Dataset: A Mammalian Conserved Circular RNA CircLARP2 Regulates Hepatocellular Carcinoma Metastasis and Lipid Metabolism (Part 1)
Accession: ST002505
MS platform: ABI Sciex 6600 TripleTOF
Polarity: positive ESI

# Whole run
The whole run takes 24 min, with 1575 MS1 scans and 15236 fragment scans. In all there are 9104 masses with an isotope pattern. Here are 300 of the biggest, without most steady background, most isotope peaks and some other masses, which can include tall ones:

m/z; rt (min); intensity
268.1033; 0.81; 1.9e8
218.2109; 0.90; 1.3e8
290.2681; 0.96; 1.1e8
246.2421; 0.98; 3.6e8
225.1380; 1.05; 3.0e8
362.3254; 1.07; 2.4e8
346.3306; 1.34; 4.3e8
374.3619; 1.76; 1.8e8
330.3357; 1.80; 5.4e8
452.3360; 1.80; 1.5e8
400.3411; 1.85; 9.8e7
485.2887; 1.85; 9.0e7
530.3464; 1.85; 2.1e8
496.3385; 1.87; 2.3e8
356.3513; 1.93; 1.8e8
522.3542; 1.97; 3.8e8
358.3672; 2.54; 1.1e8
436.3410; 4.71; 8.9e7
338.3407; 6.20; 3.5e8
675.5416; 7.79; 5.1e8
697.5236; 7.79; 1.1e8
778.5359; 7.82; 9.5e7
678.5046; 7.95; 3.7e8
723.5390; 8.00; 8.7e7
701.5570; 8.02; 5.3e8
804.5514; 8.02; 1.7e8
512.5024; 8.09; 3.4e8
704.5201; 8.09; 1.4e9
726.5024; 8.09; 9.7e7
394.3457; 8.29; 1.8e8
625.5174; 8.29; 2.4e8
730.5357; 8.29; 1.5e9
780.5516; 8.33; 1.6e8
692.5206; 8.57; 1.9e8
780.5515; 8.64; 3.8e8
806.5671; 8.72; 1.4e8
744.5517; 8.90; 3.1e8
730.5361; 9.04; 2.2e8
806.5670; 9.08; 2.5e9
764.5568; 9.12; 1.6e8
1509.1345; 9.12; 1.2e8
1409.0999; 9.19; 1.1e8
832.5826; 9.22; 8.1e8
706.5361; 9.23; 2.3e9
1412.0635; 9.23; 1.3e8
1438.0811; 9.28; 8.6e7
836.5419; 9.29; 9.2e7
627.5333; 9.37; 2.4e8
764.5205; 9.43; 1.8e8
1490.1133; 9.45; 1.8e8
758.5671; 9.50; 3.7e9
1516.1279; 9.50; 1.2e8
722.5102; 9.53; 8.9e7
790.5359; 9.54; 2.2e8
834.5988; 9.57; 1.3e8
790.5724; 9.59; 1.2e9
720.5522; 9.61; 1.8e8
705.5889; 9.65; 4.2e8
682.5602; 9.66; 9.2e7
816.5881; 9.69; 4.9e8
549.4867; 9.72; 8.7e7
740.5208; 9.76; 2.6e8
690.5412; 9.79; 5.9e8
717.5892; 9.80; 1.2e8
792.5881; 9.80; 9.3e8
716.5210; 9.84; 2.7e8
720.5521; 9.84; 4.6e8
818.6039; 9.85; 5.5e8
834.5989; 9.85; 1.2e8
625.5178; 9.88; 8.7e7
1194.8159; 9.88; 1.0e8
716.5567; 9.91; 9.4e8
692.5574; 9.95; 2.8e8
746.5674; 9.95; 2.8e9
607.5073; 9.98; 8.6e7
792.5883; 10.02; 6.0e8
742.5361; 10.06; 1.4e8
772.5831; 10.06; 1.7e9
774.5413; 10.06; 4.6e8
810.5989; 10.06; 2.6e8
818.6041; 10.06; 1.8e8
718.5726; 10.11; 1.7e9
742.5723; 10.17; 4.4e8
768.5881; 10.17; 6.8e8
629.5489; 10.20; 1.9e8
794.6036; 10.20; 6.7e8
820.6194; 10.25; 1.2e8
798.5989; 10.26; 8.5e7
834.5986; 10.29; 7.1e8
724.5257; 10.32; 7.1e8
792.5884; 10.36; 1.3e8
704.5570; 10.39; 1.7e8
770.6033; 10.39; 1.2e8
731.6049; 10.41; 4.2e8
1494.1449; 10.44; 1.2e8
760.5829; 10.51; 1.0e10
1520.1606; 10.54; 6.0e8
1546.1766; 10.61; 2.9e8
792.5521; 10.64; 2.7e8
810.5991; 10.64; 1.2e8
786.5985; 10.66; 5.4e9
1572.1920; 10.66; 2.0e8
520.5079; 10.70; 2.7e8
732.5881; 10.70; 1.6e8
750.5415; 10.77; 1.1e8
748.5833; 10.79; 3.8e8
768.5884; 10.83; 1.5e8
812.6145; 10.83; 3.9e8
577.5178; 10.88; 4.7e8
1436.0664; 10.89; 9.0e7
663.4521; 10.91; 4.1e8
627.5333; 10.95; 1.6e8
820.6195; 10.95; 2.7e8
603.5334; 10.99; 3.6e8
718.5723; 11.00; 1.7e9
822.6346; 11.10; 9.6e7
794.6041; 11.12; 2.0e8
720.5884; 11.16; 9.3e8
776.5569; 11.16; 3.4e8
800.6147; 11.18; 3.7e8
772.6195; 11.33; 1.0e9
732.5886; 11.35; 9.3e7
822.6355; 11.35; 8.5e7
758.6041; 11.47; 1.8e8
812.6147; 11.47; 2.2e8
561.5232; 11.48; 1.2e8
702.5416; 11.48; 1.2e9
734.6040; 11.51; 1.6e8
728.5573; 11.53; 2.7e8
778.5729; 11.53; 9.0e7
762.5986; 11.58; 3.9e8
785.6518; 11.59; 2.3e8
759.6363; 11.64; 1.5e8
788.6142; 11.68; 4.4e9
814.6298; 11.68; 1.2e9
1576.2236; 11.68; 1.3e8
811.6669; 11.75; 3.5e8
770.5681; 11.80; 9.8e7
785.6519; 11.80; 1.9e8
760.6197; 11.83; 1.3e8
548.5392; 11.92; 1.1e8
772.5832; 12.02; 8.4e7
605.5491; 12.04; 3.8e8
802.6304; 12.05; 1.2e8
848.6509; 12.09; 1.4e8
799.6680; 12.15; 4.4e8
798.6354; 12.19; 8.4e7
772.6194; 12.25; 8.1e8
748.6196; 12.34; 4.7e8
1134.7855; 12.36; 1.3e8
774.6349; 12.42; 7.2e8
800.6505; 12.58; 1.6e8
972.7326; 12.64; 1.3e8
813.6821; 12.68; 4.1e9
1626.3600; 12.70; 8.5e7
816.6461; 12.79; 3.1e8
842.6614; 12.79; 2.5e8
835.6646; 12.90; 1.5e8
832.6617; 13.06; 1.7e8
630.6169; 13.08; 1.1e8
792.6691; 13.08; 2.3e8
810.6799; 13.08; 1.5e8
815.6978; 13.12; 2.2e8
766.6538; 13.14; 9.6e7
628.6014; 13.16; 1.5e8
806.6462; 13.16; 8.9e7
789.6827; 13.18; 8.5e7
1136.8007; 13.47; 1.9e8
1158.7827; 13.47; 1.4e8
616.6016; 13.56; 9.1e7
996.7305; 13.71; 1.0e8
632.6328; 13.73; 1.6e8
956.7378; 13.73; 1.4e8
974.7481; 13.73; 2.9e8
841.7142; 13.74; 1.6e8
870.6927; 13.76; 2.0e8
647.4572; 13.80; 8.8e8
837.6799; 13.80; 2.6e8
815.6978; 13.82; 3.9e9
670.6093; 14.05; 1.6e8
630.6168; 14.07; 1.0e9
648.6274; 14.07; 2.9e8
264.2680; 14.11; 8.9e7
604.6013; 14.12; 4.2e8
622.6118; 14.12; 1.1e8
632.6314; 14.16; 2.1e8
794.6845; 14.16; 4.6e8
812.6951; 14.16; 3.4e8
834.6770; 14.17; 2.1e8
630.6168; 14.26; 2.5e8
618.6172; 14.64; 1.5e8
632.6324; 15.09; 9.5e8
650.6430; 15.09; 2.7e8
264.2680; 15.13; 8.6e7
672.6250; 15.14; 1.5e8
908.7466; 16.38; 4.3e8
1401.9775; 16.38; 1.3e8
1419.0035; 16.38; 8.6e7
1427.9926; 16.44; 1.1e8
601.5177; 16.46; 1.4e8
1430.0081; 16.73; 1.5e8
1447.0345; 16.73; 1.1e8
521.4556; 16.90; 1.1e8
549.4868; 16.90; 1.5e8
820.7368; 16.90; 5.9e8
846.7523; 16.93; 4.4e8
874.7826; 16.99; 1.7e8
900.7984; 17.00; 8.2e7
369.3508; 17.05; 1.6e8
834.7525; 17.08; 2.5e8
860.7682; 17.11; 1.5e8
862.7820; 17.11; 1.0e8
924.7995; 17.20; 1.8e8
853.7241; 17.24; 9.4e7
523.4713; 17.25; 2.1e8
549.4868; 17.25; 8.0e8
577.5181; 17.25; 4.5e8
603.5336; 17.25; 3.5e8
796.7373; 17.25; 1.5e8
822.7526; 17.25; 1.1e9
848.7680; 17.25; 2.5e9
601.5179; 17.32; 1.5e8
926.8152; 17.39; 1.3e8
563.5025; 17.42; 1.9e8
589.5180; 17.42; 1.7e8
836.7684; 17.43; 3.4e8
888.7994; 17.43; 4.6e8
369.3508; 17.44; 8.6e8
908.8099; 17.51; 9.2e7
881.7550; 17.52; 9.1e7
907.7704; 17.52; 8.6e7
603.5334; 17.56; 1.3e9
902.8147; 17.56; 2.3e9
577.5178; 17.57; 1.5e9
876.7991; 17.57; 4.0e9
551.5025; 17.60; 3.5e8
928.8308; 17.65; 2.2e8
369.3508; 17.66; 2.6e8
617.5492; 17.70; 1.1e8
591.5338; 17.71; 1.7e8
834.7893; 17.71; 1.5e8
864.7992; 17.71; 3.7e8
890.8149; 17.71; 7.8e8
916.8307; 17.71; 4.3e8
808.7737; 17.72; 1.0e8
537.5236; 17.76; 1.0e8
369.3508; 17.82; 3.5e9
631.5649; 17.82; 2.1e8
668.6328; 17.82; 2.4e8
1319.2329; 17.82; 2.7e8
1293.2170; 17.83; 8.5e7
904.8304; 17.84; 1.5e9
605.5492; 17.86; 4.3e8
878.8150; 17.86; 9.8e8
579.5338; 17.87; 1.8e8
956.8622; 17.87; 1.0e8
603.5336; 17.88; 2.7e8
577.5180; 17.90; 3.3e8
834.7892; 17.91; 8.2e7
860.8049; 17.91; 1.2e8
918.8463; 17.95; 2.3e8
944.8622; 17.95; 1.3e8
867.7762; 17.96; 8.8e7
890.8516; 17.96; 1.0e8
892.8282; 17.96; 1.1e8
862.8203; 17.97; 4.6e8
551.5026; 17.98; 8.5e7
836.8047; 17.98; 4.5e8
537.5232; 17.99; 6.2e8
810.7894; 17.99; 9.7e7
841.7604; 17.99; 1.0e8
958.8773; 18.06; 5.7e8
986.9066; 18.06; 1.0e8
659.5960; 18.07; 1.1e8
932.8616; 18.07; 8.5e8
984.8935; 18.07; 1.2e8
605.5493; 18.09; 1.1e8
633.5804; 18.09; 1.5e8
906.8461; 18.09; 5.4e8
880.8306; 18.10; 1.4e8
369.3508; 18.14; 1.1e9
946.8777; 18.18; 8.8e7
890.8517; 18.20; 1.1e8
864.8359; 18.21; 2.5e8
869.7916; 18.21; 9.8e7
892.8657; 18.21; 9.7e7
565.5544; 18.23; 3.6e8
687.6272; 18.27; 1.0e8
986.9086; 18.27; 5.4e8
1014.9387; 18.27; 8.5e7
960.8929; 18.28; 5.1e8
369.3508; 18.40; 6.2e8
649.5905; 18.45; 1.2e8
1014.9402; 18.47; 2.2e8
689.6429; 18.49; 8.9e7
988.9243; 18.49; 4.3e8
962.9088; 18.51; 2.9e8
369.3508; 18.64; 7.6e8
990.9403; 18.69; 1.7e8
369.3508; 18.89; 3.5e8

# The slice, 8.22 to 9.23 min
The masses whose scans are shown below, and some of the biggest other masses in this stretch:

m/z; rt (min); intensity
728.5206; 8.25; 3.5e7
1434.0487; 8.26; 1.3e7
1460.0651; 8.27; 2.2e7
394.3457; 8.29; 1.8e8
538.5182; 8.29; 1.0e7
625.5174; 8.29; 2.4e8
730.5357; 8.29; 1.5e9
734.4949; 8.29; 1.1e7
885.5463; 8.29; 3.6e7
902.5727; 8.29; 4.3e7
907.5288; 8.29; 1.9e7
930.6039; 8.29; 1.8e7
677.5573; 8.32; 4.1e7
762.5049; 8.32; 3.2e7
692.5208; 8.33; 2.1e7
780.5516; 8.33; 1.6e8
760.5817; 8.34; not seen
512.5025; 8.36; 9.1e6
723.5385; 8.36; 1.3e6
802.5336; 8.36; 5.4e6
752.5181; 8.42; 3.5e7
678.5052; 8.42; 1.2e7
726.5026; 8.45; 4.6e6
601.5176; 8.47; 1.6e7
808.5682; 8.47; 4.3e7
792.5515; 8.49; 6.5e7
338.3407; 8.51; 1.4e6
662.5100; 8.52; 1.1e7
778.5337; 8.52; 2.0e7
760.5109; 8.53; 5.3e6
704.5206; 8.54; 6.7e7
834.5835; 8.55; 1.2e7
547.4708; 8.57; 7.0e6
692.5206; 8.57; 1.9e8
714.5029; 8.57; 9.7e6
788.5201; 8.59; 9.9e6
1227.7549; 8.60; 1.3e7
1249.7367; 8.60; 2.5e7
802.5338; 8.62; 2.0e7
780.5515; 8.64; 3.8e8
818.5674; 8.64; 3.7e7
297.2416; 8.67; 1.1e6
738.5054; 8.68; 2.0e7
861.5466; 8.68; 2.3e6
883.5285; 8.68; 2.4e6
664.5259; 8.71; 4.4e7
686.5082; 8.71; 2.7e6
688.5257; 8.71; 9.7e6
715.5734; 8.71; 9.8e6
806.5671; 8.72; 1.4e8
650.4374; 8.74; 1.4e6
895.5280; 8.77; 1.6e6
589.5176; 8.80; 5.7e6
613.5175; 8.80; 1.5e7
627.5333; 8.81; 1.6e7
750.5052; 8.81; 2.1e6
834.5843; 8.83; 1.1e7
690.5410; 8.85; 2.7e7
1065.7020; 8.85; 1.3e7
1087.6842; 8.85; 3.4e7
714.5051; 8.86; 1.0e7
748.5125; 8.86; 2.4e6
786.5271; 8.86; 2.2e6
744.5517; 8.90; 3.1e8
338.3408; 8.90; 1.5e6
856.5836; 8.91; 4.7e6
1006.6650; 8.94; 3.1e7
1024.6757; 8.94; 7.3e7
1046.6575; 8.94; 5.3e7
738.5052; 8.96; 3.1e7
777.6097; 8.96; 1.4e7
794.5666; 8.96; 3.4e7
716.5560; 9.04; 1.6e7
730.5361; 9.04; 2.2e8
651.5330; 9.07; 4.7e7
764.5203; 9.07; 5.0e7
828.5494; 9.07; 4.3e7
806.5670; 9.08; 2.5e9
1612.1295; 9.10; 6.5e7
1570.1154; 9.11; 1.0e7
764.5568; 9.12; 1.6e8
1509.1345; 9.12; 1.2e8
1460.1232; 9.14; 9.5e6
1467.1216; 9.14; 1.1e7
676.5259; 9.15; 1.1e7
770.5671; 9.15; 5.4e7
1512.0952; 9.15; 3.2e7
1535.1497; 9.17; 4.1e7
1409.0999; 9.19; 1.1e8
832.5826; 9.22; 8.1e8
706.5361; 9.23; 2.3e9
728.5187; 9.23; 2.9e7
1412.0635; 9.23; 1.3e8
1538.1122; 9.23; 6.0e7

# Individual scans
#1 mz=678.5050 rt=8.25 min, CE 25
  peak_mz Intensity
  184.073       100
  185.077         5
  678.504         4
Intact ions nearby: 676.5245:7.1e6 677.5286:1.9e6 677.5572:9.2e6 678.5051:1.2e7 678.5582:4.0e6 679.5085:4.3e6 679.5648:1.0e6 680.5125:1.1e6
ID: C36H73NO8P+; most likely C36H72NO8P as [M+H]+. No structure assigned. Confidence 1.00.
Peak formulas, by exact mass:
  678.504 precursor
  184.073 C5H15NO4P+

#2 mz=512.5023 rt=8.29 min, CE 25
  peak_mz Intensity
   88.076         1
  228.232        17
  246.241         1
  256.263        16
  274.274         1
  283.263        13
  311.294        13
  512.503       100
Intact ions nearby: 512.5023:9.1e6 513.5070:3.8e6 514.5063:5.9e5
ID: The ion is C32H66NO3+. Confidence 0.94.
Peak formulas, by exact mass:
  512.503 precursor
  283.263 C18H35O2+
  274.274 C16H36NO2+
  228.232 C14H30NO+

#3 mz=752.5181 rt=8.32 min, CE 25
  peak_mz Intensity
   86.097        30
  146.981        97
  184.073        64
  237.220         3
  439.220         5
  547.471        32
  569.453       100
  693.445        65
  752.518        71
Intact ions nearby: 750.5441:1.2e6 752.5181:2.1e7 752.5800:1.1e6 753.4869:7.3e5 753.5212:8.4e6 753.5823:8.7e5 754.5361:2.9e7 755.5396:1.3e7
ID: C40H76NNaO8P+; most likely C40H76NO8P as [M+Na]+. No structure assigned. Confidence 0.96.
Peak formulas, by exact mass:
  752.518 precursor
  693.445 C37H67NaO8P+
  146.981 C2H5NaO4P+
  86.097 C5H12N+

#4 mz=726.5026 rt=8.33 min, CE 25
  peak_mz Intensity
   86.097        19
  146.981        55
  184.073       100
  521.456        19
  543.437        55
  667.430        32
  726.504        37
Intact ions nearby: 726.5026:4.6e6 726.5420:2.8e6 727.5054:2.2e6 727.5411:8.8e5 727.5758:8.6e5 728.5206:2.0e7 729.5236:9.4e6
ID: The ion is C38H74NNaO8P+. Confidence 0.98. Class: Glycerophospholipids.
Peak formulas, by exact mass:
  726.504 precursor
  667.430 C35H65NaO8P+
  543.437 C33H60NaO4+
  146.981 C2H5NaO4P+
  86.097 C5H12N+

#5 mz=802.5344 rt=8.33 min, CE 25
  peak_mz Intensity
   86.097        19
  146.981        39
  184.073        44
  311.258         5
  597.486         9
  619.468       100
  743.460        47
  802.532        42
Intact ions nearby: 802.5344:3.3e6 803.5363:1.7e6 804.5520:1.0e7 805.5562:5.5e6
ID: C44H78NNaO8P+; most likely C44H78NO8P as [M+Na]+. No structure assigned. Confidence 0.96.
Peak formulas, by exact mass:
  802.532 precursor
  619.468 C32H69NaO7P+
  311.258 C19H35O3+
  146.981 C2H5NaO4P+
  86.097 C5H12N+

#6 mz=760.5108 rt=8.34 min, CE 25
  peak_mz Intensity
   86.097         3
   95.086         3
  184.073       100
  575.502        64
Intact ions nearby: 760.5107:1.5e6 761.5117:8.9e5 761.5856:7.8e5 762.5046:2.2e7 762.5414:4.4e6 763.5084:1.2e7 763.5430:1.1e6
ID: Lipid: PS 34:2 (C40H74NO10P, [M+H]+). Only the total of carbons and double bonds is known.
Peak formulas, by exact mass:
  575.502 C37H67O4+

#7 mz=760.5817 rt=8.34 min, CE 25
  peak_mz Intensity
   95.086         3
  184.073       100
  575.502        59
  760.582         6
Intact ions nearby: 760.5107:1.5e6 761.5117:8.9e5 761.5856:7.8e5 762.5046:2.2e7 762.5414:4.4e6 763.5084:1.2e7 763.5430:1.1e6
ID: PC 34:1, C42H82NO8P, [M+H]+; phosphatidylcholine by its class-specific fragments. Sum composition; the individual chains are not resolved.
Peak formulas, by exact mass:
  760.582 precursor
  575.502 C37H67O4+
  184.073 C5H15NO4P+

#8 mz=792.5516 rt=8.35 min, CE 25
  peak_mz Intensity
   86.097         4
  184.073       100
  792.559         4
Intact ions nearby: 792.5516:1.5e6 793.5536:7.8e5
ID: Tentative composition C45H79NO8P+.
Peak formulas, by exact mass:
  792.559 precursor
  184.073 C5H15NO4P+
  86.097 C5H12N+

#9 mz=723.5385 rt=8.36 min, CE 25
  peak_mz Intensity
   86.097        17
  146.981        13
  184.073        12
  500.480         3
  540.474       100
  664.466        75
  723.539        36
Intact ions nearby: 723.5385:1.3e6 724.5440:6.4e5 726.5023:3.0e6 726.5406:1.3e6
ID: [M+Na]+ of SM 34:2;O2, C39H77N2O6P. Confidence 0.98.
Peak formulas, by exact mass:
  723.539 precursor
  664.466 C36H68NNaO6P+
  540.474 C34H63NNaO2+
  146.981 C2H5NaO4P+
  86.097 C5H12N+

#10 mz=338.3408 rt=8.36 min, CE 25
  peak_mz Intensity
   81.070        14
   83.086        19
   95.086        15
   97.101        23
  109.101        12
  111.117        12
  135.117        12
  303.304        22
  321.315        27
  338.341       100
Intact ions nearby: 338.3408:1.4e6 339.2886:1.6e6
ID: The ion is C22H44NO+. May be an in-source fragment. Confidence 1.00.
Peak formulas, by exact mass:
  338.341 precursor
  321.315 C22H41O+
  135.117 C10H15+
  111.117 C8H15+
  109.101 C8H13+
  97.101 C7H13+
  95.086 C7H11+
  83.086 C6H11+
  81.070 C6H9+

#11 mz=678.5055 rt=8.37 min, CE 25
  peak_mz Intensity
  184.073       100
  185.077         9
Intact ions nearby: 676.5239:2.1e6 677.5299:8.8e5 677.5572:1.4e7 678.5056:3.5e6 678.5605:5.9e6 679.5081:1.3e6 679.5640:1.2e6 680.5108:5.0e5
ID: C36H73NO8P+; most likely C36H72NO8P as [M+H]+. No structure assigned. Confidence 1.00.
Peak formulas, by exact mass:
  184.073 C5H15NO4P+

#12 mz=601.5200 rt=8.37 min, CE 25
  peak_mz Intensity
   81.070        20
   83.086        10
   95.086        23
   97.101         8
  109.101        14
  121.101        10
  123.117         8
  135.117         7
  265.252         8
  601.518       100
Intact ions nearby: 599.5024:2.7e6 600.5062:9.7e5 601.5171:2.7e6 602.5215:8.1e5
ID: C39H69O4+; most likely C39H70O5 as [M+H-H2O]+. No structure assigned. Confidence 0.95.
Peak formulas, by exact mass:
  601.518 precursor
  265.252 C18H33O+
  135.117 C10H15+
  123.117 C9H15+
  121.101 C9H13+
  109.101 C8H13+
  97.101 C7H13+
  95.086 C7H11+
  83.086 C6H11+
  81.070 C6H9+

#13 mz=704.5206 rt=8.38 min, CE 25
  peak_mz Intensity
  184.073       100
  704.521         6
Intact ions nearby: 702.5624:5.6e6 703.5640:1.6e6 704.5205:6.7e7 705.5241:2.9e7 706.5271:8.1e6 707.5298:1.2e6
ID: [M+H]+ of PC 30:1, C38H74NO8P. Confidence 0.99.
Peak formulas, by exact mass:
  704.521 precursor
  184.073 C5H15NO4P+

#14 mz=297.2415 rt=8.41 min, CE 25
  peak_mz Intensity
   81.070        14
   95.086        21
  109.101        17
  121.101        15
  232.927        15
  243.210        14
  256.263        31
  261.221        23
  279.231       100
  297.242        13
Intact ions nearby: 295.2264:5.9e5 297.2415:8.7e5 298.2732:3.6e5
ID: The ion is C18H33O3+.

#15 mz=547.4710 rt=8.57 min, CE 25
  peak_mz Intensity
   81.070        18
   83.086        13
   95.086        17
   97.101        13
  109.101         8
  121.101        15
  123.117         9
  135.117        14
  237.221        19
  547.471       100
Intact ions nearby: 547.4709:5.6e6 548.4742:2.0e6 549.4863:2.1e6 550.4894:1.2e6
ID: Tentative composition C35H63O4+.
Peak formulas, by exact mass:
  547.471 precursor
  237.221 C16H29O+
  135.117 C10H15+
  123.117 C9H15+
  121.101 C9H13+
  109.101 C8H13+
  97.101 C7H13+
  95.086 C7H11+
  83.086 C6H11+
  81.070 C6H9+

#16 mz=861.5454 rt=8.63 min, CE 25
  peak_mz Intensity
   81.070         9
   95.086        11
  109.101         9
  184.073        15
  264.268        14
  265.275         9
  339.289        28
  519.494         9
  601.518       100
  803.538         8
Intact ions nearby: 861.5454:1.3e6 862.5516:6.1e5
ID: [M+H]+ of PI 36:3, C45H81O13P. Confidence 0.92.
Peak formulas, by exact mass:
  601.518 C39H69O4+
  519.494 C38H63+
  339.289 C21H39O3+
  109.101 C8H13+
  95.086 C7H11+
  81.070 C6H9+

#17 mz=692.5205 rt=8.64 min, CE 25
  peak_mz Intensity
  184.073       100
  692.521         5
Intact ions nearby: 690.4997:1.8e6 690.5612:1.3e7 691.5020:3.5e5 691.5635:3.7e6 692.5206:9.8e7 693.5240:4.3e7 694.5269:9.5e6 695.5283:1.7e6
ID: [M+H]+ of PC 29:0, C37H74NO8P. Confidence 0.97.
Peak formulas, by exact mass:
  692.521 precursor
  184.073 C5H15NO4P+

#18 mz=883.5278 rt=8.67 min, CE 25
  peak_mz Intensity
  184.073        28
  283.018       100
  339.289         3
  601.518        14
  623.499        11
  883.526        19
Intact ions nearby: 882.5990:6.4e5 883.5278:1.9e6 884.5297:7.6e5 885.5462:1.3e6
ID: Elutes with scan 16, and the two masses fit one molecule, C45H81O13P, as [M+H]+ there and [M+Na]+ here. That would make the ion C45H81NaO13P+.

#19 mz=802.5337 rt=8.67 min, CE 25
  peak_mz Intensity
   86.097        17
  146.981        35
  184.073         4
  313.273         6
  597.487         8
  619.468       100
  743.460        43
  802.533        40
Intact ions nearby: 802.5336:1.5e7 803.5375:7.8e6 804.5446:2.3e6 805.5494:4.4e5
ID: C44H78NNaO8P+; most likely C44H78NO8P as [M+Na]+. No structure assigned. Confidence 0.98.
Peak formulas, by exact mass:
  802.533 precursor
  619.468 C32H69NaO7P+
  313.273 C19H37O3+
  146.981 C2H5NaO4P+
  86.097 C5H12N+

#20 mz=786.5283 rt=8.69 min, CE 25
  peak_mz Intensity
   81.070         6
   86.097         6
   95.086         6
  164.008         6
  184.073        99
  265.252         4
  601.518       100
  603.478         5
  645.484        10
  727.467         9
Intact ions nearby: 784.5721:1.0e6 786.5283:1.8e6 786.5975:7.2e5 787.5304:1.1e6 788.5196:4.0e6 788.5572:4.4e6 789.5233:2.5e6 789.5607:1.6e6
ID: The ion is C42H77NO10P+.

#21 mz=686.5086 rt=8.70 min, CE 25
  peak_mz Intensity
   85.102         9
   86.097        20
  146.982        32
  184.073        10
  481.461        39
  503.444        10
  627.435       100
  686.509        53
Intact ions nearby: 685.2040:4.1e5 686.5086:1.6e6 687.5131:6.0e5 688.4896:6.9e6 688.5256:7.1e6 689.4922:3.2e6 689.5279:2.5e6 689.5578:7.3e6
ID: C36H74NNaO7P+; most likely C36H74NO7P as [M+Na]+. No structure assigned. Confidence 0.97.
Peak formulas, by exact mass:
  686.509 precursor
  627.435 C33H65NaO7P+
  503.444 C31H60NaO3+
  481.461 C31H61O3+
  146.982 C2H5NaO4P+
  86.097 C5H12N+
  85.102 C6H13+

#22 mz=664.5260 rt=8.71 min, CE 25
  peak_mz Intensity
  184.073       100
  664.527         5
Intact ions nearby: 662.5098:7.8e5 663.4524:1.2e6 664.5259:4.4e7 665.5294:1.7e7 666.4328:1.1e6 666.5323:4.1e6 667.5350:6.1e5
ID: Comes out with scan 21, and together they fit one molecule, C36H74NO7P, as [M+Na]+ there and [M+H]+ here. [M+H]+ of PC O-28:0, C36H74NO7P. Confidence 0.99.
Peak formulas, by exact mass:
  664.527 precursor
  184.073 C5H15NO4P+

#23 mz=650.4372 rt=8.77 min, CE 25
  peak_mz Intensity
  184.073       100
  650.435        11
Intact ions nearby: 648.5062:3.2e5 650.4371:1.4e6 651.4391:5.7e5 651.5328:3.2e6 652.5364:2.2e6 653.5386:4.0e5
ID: The ion is C33H65NO9P+. Confidence 1.00. Class: Glycerophospholipids.
Peak formulas, by exact mass:
  650.435 precursor
  184.073 C5H15NO4P+

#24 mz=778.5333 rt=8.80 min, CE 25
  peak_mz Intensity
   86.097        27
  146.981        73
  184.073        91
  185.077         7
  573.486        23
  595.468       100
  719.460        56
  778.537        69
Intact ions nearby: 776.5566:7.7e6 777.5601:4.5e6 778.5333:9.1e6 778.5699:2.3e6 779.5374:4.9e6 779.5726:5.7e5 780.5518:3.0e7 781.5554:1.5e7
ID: The ion is C42H78NNaO8P+. Confidence 0.97. Class: Glycerophospholipids.
Peak formulas, by exact mass:
  778.537 precursor
  573.486 C35H66NaO4+
  146.981 C2H5NaO4P+
  86.097 C5H12N+

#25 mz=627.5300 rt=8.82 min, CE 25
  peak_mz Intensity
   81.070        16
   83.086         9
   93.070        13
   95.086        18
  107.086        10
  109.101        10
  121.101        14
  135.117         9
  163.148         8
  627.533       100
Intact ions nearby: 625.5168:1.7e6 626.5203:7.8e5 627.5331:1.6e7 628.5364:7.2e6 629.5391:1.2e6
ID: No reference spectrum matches. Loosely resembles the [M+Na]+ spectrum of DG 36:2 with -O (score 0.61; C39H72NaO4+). Formula: undetermined. Small ions: 135.117 C10H15+, 121.101 C9H13+, 109.101 C8H13+, 107.086 C8H11+, 95.086 C7H11+, 93.070 C7H9+, 83.086 C6H11+, 81.070 C6H9+.

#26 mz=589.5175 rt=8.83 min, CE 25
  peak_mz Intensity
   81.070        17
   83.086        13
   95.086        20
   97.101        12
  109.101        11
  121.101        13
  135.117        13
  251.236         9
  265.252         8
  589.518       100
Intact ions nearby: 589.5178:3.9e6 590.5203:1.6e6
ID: The ion is C38H69O4+. Confidence 0.99.
Peak formulas, by exact mass:
  589.518 precursor
  265.252 C18H33O+
  251.236 C17H31O+
  135.117 C10H15+
  121.101 C9H13+
  109.101 C8H13+
  97.101 C7H13+
  95.086 C7H11+
  83.086 C6H11+
  81.070 C6H9+

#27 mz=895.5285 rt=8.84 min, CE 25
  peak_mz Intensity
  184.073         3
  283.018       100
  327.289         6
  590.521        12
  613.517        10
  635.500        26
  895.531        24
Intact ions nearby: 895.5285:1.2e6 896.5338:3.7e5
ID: C46H81NaO13P+; most likely C46H81O13P as [M+Na]+. No structure assigned. Confidence 0.96. Class: Glycerophospholipids.
Peak formulas, by exact mass:
  895.531 precursor
  613.517 C38H70NaO4+
  327.289 C20H39O3+
  283.018 C6H13NaO9P+

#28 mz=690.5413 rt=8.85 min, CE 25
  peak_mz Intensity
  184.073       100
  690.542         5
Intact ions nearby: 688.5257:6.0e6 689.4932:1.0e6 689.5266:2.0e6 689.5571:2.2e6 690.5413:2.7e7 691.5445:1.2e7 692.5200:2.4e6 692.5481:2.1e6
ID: The ion is C38H77NO7P+. Confidence 0.99.
Peak formulas, by exact mass:
  690.542 precursor
  184.073 C5H15NO4P+

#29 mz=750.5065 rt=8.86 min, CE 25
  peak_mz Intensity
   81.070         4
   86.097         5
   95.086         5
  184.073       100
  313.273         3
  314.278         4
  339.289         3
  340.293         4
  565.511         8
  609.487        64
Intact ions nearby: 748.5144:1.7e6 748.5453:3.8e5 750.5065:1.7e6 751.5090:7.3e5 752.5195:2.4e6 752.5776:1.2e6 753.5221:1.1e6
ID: The ion is C42H73NO8P+. Confidence 0.98. Class: Glycerophospholipids.
Peak formulas, by exact mass:
  184.073 C5H15NO4P+
  95.086 C7H11+
  86.097 C5H12N+

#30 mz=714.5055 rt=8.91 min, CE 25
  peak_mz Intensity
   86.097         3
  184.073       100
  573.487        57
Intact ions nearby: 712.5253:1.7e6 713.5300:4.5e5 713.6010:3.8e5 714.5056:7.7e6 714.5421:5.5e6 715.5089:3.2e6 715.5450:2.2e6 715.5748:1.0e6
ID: The ion is C39H73NO8P+. Confidence 1.00.
Peak formulas, by exact mass:
  573.487 C37H65O4+
  184.073 C5H15NO4P+

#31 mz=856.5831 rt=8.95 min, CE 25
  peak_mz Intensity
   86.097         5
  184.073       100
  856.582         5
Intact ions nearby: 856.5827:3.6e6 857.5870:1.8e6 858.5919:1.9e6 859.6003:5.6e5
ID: [M+H]+ of PC 42:9, C50H82NO8P. Confidence 0.97.
Peak formulas, by exact mass:
  856.582 precursor
  184.073 C5H15NO4P+
  86.097 C5H12N+

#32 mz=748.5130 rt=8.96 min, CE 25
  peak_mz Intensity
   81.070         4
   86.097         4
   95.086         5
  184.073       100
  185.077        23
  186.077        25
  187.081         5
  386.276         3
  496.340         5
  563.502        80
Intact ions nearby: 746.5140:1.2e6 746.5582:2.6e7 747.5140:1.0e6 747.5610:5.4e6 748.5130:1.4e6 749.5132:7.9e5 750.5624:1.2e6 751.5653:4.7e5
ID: PS 33:1, C39H74NO10P, [M+H]+; phosphatidylserine by its class-specific fragments. Only the total of carbons and double bonds is known.
Peak formulas, by exact mass:
  563.502 C36H67O4+
  496.340 C24H51NO7P+
  95.086 C7H11+

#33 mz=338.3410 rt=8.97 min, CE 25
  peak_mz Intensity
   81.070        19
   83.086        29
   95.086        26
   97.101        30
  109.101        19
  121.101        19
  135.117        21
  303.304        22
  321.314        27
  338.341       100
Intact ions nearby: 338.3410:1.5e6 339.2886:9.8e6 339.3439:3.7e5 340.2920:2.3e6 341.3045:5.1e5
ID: The ion is C22H44NO+. May be an in-source fragment. Confidence 1.00.
Peak formulas, by exact mass:
  338.341 precursor
  303.304 C22H39+
  135.117 C10H15+
  121.101 C9H13+
  109.101 C8H13+
  97.101 C7H13+
  95.086 C7H11+
  83.086 C6H11+
  81.070 C6H9+

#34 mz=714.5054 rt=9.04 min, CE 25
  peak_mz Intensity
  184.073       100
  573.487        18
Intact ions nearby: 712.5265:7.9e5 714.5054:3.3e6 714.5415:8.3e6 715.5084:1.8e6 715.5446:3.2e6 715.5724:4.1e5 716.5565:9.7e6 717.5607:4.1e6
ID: Tentative composition C39H73NO8P+. Confidence 0.88. Class: Glycerophospholipids. The spectrum may be mixed.
Peak formulas, by exact mass:
  573.487 C37H65O4+
  184.073 C5H15NO4P+

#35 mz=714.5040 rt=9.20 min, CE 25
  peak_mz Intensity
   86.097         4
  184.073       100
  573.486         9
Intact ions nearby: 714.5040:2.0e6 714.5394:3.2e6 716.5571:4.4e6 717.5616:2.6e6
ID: Tentative composition C39H73NO8P+. Confidence 0.88. The spectrum may be mixed.
Peak formulas, by exact mass:
  573.486 C37H65O4+
  184.073 C5H15NO4P+

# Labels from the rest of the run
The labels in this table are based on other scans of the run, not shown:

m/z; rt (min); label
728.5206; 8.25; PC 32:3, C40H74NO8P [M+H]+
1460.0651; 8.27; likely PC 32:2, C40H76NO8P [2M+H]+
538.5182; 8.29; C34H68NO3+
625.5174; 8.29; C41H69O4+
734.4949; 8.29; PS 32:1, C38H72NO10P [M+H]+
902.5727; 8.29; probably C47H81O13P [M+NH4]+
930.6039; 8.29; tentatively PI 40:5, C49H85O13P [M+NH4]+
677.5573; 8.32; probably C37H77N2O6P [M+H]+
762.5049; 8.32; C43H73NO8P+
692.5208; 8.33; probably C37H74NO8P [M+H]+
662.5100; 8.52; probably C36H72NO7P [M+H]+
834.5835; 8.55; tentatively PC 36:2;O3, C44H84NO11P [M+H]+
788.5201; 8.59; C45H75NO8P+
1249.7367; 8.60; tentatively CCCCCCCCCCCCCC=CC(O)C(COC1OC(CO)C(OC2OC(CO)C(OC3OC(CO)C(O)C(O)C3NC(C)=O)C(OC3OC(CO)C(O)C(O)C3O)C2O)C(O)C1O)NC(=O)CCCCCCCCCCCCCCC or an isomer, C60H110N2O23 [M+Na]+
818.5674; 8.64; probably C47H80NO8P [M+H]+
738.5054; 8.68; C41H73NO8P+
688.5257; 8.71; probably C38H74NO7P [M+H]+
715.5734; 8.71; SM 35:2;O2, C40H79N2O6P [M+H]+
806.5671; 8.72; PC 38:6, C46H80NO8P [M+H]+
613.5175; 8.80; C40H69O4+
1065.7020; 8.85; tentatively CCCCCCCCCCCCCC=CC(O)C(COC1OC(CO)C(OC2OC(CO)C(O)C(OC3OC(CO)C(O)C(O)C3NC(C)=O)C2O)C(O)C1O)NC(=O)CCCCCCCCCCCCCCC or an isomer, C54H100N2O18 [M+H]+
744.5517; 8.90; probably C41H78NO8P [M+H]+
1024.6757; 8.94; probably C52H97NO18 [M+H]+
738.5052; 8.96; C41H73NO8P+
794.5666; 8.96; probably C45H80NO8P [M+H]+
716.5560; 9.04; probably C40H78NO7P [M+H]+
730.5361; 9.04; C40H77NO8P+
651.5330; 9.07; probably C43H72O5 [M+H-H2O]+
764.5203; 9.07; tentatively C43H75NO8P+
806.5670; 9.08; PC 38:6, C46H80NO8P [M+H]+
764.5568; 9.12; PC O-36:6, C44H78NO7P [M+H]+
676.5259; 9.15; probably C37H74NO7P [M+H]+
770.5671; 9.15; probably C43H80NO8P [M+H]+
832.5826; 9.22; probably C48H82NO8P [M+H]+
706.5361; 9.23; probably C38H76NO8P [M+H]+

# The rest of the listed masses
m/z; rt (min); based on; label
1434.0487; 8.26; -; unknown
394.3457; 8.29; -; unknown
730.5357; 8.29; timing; probably [M+H]+ of the molecule that gives 1460.0651 (likely PC 32:2)
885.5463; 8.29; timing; probably [M+H]+ of the molecule that gives 902.5727 (C47H81O13P)
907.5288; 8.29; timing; probably [M+Na]+ of the molecule that gives 902.5727 (C47H81O13P)
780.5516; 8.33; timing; probably [M+H]+ of the molecule that gives 802.5336 (C44H78NO8P)
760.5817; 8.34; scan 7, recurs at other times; PC 34:1, C42H82NO8P [M+H]+ (not in the survey scan, so doubtful) (perhaps background, or a peak's tail)
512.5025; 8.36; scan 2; C32H66NO3+
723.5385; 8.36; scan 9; SM 34:2;O2, C39H77N2O6P [M+Na]+
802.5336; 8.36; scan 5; probably C44H78NO8P [M+Na]+
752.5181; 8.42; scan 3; probably C40H76NO8P [M+Na]+
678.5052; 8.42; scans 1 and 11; probably C36H72NO8P [M+H]+
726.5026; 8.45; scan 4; C38H74NNaO8P+
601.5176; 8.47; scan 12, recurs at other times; probably C39H70O5 [M+H-H2O]+ (perhaps background, or a peak's tail)
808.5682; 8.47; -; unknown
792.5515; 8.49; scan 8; tentatively C45H79NO8P+
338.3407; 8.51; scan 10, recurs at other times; C22H44NO+ (perhaps background, or a peak's tail)
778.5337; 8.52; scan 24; C42H78NNaO8P+
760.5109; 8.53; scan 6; PS 34:2, C40H74NO10P [M+H]+
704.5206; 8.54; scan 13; PC 30:1, C38H74NO8P [M+H]+
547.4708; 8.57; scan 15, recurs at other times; tentatively C35H63O4+ (perhaps background, or a peak's tail)
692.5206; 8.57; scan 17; PC 29:0, C37H74NO8P [M+H]+
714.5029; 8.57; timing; probably [M+Na]+ of the molecule that gives 692.5206 (PC 29:0)
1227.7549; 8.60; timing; probably [M+H]+ of the molecule that gives 1249.7367 (C60H110N2O23)
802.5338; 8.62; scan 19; probably C44H78NO8P [M+Na]+
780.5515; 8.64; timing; probably [M+H]+ of the molecule that gives 802.5338 (C44H78NO8P)
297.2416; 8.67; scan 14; probably C18H33O3+
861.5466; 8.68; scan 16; PI 36:3, C45H81O13P [M+H]+
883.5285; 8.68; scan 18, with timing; probably [M+Na]+ of the molecule that gives 861.5466 (PI 36:3)
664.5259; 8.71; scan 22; PC O-28:0, C36H74NO7P [M+H]+
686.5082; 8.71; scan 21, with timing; probably [M+Na]+ of the molecule that gives 664.5259 (PC O-28:0)
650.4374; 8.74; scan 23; C33H65NO9P+
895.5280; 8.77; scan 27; probably C46H81O13P [M+Na]+
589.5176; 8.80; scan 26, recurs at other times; C38H69O4+ (perhaps background, or a peak's tail)
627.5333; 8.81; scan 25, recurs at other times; unknown (perhaps background, or a peak's tail)
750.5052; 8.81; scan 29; C42H73NO8P+
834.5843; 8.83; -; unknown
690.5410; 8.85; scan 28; C38H77NO7P+
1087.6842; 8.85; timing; probably [M+Na]+ of the molecule that gives 1065.7020 (C54H100N2O18)
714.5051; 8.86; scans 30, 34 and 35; C39H73NO8P+
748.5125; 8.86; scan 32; PS 33:1, C39H74NO10P [M+H]+
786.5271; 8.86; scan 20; probably C42H77NO10P+
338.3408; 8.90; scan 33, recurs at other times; C22H44NO+ (perhaps background, or a peak's tail)
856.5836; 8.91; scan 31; PC 42:9, C50H82NO8P [M+H]+
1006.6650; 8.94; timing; probably [M+H-H2O]+ of the molecule that gives 1024.6757 (C52H97NO18)
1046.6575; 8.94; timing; probably [M+Na]+ of the molecule that gives 1024.6757 (C52H97NO18)
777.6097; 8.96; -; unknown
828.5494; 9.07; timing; probably [M+Na]+ of the molecule that gives 806.5670 (PC 38:6)
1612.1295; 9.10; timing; probably [2M+H]+ of the molecule that gives 806.5670 (PC 38:6)
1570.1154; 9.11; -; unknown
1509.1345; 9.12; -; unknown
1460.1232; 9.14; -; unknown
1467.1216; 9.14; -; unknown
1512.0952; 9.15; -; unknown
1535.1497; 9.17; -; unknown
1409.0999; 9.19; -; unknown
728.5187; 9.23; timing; probably [M+Na]+ of the molecule that gives 706.5361 (C38H76NO8P)
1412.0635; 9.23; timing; probably [2M+H]+ of the molecule that gives 706.5361 (C38H76NO8P)
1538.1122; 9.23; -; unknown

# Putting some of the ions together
- At 8.27 min, 2 masses probably come from one molecule, likely PC 32:2 (C40H76NO8P): 1460.0651 [2M+H]+ and 730.5357 [M+H]+.
- At 8.29 min, 3 masses probably come from one molecule, C47H81O13P: 902.5727 [M+NH4]+, 885.5463 [M+H]+ and 907.5288 [M+Na]+.
- At 8.36 min, 2 masses probably come from one molecule, C44H78NO8P: 802.5336 [M+Na]+ and 780.5516 [M+H]+.
- At 8.57 min, 2 masses probably come from one molecule, PC 29:0 (C37H74NO8P): 692.5206 [M+H]+ and 714.5029 [M+Na]+.
- At 8.60 min, 2 masses probably come from one molecule, tentatively CCCCCCCCCCCCCC=CC(O)C(COC1OC(CO)C(OC2OC(CO)C(OC3OC(CO)C(O)C(O)C3NC(C)=O)C(OC3OC(CO)C(O)C(O)C3O)C2O)C(O)C1O)NC(=O)CCCCCCCCCCCCCCC or an isomer (C60H110N2O23): 1249.7367 [M+Na]+ and 1227.7549 [M+H]+.
- At 8.62 min, 2 masses probably come from one molecule, C44H78NO8P: 802.5338 [M+Na]+ and 780.5515 [M+H]+.
- At 8.68 min, 2 masses probably come from one molecule, PI 36:3 (C45H81O13P): 861.5466 [M+H]+ and 883.5285 [M+Na]+.
- At 8.71 min, 2 masses probably come from one molecule, PC O-28:0 (C36H74NO7P): 664.5259 [M+H]+ and 686.5082 [M+Na]+.
- At 8.85 min, 2 masses probably come from one molecule, tentatively CCCCCCCCCCCCCC=CC(O)C(COC1OC(CO)C(OC2OC(CO)C(O)C(OC3OC(CO)C(O)C(O)C3NC(C)=O)C2O)C(O)C1O)NC(=O)CCCCCCCCCCCCCCC or an isomer (C54H100N2O18): 1065.7020 [M+H]+ and 1087.6842 [M+Na]+.
- At 8.94 min, 3 masses probably come from one molecule, C52H97NO18: 1024.6757 [M+H]+, 1046.6575 [M+Na]+ and 1006.6650 [M+H-H2O]+.
- At 9.08 min, 3 masses probably come from one molecule, PC 38:6 (C46H80NO8P): 806.5670 [M+H]+, 828.5494 [M+Na]+ and 1612.1295 [2M+H]+.
- At 9.23 min, 3 masses probably come from one molecule, C38H76NO8P: 706.5361 [M+H]+, 728.5187 [M+Na]+ and 1412.0635 [2M+H]+.